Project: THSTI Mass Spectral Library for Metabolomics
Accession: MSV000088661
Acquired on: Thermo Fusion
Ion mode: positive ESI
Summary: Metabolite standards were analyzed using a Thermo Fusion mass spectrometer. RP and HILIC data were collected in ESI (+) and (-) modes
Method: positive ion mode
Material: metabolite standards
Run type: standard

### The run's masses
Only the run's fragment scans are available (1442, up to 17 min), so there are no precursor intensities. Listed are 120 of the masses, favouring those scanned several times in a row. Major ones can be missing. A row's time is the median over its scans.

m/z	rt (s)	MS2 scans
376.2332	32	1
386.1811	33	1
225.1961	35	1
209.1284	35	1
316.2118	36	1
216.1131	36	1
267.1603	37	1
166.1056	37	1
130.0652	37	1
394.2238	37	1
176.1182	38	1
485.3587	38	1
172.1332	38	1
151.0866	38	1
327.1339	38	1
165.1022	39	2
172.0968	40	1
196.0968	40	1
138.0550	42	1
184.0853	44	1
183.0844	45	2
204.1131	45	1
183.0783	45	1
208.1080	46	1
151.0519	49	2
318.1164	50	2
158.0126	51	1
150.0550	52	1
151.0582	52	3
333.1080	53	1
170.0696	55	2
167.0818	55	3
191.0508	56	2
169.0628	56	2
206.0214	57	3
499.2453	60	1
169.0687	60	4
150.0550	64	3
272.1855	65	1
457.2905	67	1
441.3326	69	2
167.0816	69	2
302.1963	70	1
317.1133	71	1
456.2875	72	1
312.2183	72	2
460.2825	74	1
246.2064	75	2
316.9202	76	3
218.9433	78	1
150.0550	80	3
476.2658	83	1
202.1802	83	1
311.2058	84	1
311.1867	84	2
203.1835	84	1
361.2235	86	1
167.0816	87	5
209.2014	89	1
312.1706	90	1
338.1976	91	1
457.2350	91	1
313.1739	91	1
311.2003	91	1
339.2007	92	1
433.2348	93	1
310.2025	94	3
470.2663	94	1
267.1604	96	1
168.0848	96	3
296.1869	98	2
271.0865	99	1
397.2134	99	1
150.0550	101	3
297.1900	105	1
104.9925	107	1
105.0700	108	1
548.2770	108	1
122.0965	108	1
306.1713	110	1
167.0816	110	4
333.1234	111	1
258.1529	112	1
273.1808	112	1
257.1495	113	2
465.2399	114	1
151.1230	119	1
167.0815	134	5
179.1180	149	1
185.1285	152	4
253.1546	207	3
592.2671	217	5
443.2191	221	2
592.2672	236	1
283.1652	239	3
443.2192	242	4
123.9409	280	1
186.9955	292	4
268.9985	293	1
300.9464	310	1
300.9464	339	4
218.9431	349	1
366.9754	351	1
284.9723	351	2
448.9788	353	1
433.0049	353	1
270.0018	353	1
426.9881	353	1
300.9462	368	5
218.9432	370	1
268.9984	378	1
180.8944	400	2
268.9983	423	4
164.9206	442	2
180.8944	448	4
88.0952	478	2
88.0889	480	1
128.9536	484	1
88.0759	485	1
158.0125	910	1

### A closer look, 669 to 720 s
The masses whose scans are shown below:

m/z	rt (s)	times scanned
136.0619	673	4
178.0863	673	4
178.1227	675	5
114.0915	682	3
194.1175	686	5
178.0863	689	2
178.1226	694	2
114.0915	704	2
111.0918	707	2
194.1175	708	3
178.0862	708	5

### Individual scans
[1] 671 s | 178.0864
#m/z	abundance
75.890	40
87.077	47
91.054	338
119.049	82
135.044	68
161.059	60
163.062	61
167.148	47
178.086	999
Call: Composition C10H12NO2+; not identified further.
Peak assignments: 178.086 = precursor | 163.062 = C9H9NO2+• | 161.059 = C10H9O2+ (loss of NH3) | 135.044 = C8H7O2+ (loss of C2H5N) | 119.049 = C8H7O+ (loss of C2H5NO) | 91.054 = C7H7+ (loss of C3H5NO2)

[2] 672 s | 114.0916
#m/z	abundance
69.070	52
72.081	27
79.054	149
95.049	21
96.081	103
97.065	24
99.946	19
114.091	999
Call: Composition C6H12NO+; not identified further.
Peak assignments: 114.091 = precursor | 97.065 = C6H9O+ (loss of NH3) | 96.081 = C6H10N+ (loss of H2O) | 79.054 = C6H7+ (loss of H2O + NH3) | 72.081 = C4H10N+ (loss of C2H2O) | 69.070 = C5H9+ (loss of CH3NO)

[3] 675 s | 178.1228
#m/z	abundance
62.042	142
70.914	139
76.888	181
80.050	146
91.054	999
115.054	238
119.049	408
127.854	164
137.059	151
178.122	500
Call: Likely formula C11H15NO ([M+H]+, ion C11H16NO+).
Peak assignments: 178.122 = precursor | 119.049 = C8H7O+ (loss of C3H9N) | 115.054 = C9H7+ | 91.054 = C7H7+ (loss of C4H9NO) | 80.050 = C5H6N+ (loss of C6H10O)
Ranked candidates for C11H15NO [M+H]+: Phenmetrazine, CC1NCCOC1c1ccccc1: 13% | none of these: 87%

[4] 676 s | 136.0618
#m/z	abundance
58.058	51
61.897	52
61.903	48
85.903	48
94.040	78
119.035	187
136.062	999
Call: Composition C5H6N5+; not identified further.
Peak assignments: 136.062 = precursor | 119.035 = C5H3N4+ (loss of NH3) | 94.040 = C4H4N3+ (loss of CH2N2)

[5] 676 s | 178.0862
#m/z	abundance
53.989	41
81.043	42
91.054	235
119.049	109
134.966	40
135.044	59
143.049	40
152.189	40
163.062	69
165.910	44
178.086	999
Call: Composition C10H12NO2+; not identified further.
Peak assignments: 178.086 = precursor | 163.062 = C9H9NO2+• | 143.049 = C10H7O+ (loss of H2O + NH3) | 135.044 = C8H7O2+ (loss of C2H5N) | 119.049 = C8H7O+ (loss of C2H5NO) | 91.054 = C7H7+ (loss of C3H5NO2)

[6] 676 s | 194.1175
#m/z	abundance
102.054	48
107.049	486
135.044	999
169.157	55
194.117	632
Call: Composition C11H16NO2+; not identified further.
Peak assignments: 194.117 = precursor | 135.044 = C8H7O2+ (loss of C3H9N) | 107.049 = C7H7O+ (loss of C4H9NO)

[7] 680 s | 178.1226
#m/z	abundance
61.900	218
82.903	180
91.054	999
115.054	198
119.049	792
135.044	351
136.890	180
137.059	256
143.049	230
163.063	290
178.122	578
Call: Composition C11H16NO+; not identified further.
Peak assignments: 178.122 = precursor | 119.049 = C8H7O+ (loss of C3H9N) | 115.054 = C9H7+ | 91.054 = C7H7+ (loss of C4H9NO)

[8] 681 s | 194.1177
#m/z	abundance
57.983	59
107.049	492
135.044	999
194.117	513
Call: Composition C11H16NO2+; not identified further.
Peak assignments: 194.117 = precursor | 135.044 = C8H7O2+ (loss of C3H9N) | 107.049 = C7H7O+ (loss of C4H9NO)

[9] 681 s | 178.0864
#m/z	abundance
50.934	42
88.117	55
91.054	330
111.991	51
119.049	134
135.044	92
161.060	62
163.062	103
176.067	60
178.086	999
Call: Composition C10H12NO2+; not identified further.
Peak assignments: 178.086 = precursor | 163.062 = C9H9NO2+• | 161.060 = C10H9O2+ (loss of NH3) | 135.044 = C8H7O2+ (loss of C2H5N) | 119.049 = C8H7O+ (loss of C2H5NO) | 91.054 = C7H7+ (loss of C3H5NO2)

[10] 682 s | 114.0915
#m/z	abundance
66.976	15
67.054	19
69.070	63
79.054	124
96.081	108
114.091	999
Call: Composition C6H12NO+; not identified further.
Peak assignments: 114.091 = precursor | 96.081 = C6H10N+ (loss of H2O) | 79.054 = C6H7+ (loss of H2O + NH3) | 69.070 = C5H9+ (loss of CH3NO) | 67.054 = C5H7+ (loss of CH5NO)

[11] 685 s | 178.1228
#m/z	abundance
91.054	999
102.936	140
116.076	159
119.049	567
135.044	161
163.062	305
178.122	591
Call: Composition C11H16NO+; not identified further.
Peak assignments: 178.122 = precursor | 119.049 = C8H7O+ (loss of C3H9N) | 91.054 = C7H7+ (loss of C4H9NO)

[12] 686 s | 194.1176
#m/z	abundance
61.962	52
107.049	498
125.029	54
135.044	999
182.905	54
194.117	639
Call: Composition C11H16NO2+; not identified further.
Peak assignments: 194.117 = precursor | 135.044 = C8H7O2+ (loss of C3H9N) | 107.049 = C7H7O+ (loss of C4H9NO)

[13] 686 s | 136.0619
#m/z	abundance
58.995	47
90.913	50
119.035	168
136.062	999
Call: Composition C5H6N5+; not identified further.
Peak assignments: 136.062 = precursor | 119.035 = C5H3N4+ (loss of NH3)

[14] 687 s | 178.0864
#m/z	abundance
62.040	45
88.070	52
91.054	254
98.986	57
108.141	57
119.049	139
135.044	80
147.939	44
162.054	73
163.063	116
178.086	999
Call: Composition C10H12NO2+; not identified further.
Peak assignments: 178.086 = precursor | 163.063 = C9H9NO2+• | 135.044 = C8H7O2+ (loss of C2H5N) | 119.049 = C8H7O+ (loss of C2H5NO) | 91.054 = C7H7+ (loss of C3H5NO2)

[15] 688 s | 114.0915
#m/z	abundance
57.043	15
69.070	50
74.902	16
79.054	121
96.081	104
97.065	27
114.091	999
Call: Composition C6H12NO+; not identified further.
Peak assignments: 114.091 = precursor | 97.065 = C6H9O+ (loss of NH3) | 96.081 = C6H10N+ (loss of H2O) | 79.054 = C6H7+ (loss of H2O + NH3) | 69.070 = C5H9+ (loss of CH3NO)

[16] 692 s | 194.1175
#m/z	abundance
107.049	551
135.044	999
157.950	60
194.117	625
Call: Composition C11H16NO2+; not identified further.
Peak assignments: 194.117 = precursor | 135.044 = C8H7O2+ (loss of C3H9N) | 107.049 = C7H7O+ (loss of C4H9NO)

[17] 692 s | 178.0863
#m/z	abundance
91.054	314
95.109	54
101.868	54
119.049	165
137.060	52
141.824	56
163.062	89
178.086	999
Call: Composition C10H12NO2+; not identified further.
Peak assignments: 178.086 = precursor | 163.062 = C9H9NO2+• | 137.060 = C8H9O2+ (loss of C2H3N) | 119.049 = C8H7O+ (loss of C2H5NO) | 91.054 = C7H7+ (loss of C3H5NO2)

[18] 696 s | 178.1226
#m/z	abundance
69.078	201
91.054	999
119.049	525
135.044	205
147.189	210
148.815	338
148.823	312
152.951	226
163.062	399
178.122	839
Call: Composition C11H16NO+; not identified further.

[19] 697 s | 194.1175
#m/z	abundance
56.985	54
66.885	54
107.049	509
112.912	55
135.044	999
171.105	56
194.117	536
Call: Composition C11H16NO2+; not identified further.
Peak assignments: 194.117 = precursor | 135.044 = C8H7O2+ (loss of C3H9N) | 107.049 = C7H7O+ (loss of C4H9NO)

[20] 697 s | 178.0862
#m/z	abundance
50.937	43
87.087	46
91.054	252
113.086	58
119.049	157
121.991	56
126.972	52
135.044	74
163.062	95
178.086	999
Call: Composition C10H12NO2+; not identified further.
Peak assignments: 178.086 = precursor | 163.062 = C9H9NO2+• | 135.044 = C8H7O2+ (loss of C2H5N) | 119.049 = C8H7O+ (loss of C2H5NO) | 91.054 = C7H7+ (loss of C3H5NO2)

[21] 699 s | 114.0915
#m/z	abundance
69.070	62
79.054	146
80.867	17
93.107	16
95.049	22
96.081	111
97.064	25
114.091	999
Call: Composition C6H12NO+; not identified further.
Peak assignments: 114.091 = precursor | 97.064 = C6H9O+ (loss of NH3) | 96.081 = C6H10N+ (loss of H2O) | 79.054 = C6H7+ (loss of H2O + NH3) | 69.070 = C5H9+ (loss of CH3NO)

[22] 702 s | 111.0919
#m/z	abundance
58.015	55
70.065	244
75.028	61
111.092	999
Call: Composition C6H11N2+; not identified further.
Peak assignments: 111.092 = precursor | 70.065 = C4H8N+ (loss of C2H3N)

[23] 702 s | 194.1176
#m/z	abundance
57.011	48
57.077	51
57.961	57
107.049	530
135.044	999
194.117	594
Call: Composition C11H16NO2+; not identified further.
Peak assignments: 194.117 = precursor | 135.044 = C8H7O2+ (loss of C3H9N) | 107.049 = C7H7O+ (loss of C4H9NO)

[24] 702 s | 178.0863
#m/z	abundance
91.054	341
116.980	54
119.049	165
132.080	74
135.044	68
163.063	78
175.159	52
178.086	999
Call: Composition C10H12NO2+; not identified further.
Peak assignments: 178.086 = precursor | 163.063 = C9H9NO2+• | 135.044 = C8H7O2+ (loss of C2H5N) | 132.080 = C9H10N+ (loss of CH2O2) | 119.049 = C8H7O+ (loss of C2H5NO) | 91.054 = C7H7+ (loss of C3H5NO2)

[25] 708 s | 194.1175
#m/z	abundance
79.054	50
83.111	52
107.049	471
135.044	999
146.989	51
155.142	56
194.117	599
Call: Composition C11H16NO2+; not identified further.
Peak assignments: 194.117 = precursor | 135.044 = C8H7O2+ (loss of C3H9N) | 107.049 = C7H7O+ (loss of C4H9NO) | 79.054 = C6H7+ (loss of C5H9NO2)
Ranked candidates: (4-carboxyphenyl)methyl-trimethylazanium, C[N+](C)(C)Cc1ccc(C(=O)O)cc1 as [M]+: 14% | 2-phenyl-2-(trimethylazaniumyl)acetate, C[N+](C)(C)C(C(=O)[O-])c1ccccc1 as [M+H]+: 3% | C[N+](C)(C)CC(=O)c1ccc(O)cc1 as [M]+ (in silico): 3% | none of these: 80%

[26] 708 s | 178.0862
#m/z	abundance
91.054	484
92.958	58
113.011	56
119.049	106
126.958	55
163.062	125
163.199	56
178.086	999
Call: Composition C10H12NO2+; not identified further.
Peak assignments: 178.086 = precursor | 163.062 = C9H9NO2+• | 119.049 = C8H7O+ (loss of C2H5NO) | 91.054 = C7H7+ (loss of C3H5NO2)

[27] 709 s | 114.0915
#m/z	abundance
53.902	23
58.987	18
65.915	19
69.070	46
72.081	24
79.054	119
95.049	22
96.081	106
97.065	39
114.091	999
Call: Composition C6H12NO+; not identified further.
Peak assignments: 114.091 = precursor | 97.065 = C6H9O+ (loss of NH3) | 96.081 = C6H10N+ (loss of H2O) | 79.054 = C6H7+ (loss of H2O + NH3) | 72.081 = C4H10N+ (loss of C2H2O) | 69.070 = C5H9+ (loss of CH3NO)

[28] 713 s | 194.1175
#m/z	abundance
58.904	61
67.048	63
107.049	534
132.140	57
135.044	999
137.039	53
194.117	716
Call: Composition C11H16NO2+; not identified further.
Peak assignments: 194.117 = precursor | 135.044 = C8H7O2+ (loss of C3H9N) | 107.049 = C7H7O+ (loss of C4H9NO)

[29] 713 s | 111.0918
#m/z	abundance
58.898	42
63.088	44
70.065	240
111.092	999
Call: Composition C6H11N2+; not identified further.
Peak assignments: 111.092 = precursor | 70.065 = C4H8N+ (loss of C2H3N)

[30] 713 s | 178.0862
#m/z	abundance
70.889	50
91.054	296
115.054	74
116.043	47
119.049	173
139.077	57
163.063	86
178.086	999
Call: Composition C10H12NO2+; not identified further.
Peak assignments: 178.086 = precursor | 163.063 = C9H9NO2+• | 119.049 = C8H7O+ (loss of C2H5NO) | 115.054 = C9H7+ (loss of CH5NO2) | 91.054 = C7H7+ (loss of C3H5NO2)

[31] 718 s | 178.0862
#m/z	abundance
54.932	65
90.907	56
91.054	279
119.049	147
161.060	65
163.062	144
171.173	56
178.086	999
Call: Composition C10H12NO2+; not identified further.
Peak assignments: 178.086 = precursor | 163.062 = C9H9NO2+• | 161.060 = C10H9O2+ (loss of NH3) | 119.049 = C8H7O+ (loss of C2H5NO) | 91.054 = C7H7+ (loss of C3H5NO2)

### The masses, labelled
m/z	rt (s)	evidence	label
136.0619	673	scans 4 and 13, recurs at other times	C5H6N5+ (perhaps background, or a peak's tail)
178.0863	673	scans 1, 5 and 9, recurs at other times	C10H12NO2+ (perhaps background, or a peak's tail)
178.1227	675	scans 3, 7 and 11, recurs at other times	probably C11H15NO [M+H]+ (perhaps background, or a peak's tail)
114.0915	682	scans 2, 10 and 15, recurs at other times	C6H12NO+ (perhaps background, or a peak's tail)
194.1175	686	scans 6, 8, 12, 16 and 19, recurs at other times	C11H16NO2+ (perhaps background, or a peak's tail)
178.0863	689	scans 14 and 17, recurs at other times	C10H12NO2+ (perhaps background, or a peak's tail)
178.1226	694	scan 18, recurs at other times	probably C11H16NO+ (perhaps background, or a peak's tail)
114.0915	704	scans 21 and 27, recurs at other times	C6H12NO+ (perhaps background, or a peak's tail)
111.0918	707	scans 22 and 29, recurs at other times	C6H11N2+ (perhaps background, or a peak's tail)
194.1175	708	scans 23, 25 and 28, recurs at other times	C11H16NO2+ (perhaps background, or a peak's tail)
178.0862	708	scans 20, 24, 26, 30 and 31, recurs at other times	C10H12NO2+ (perhaps background, or a peak's tail)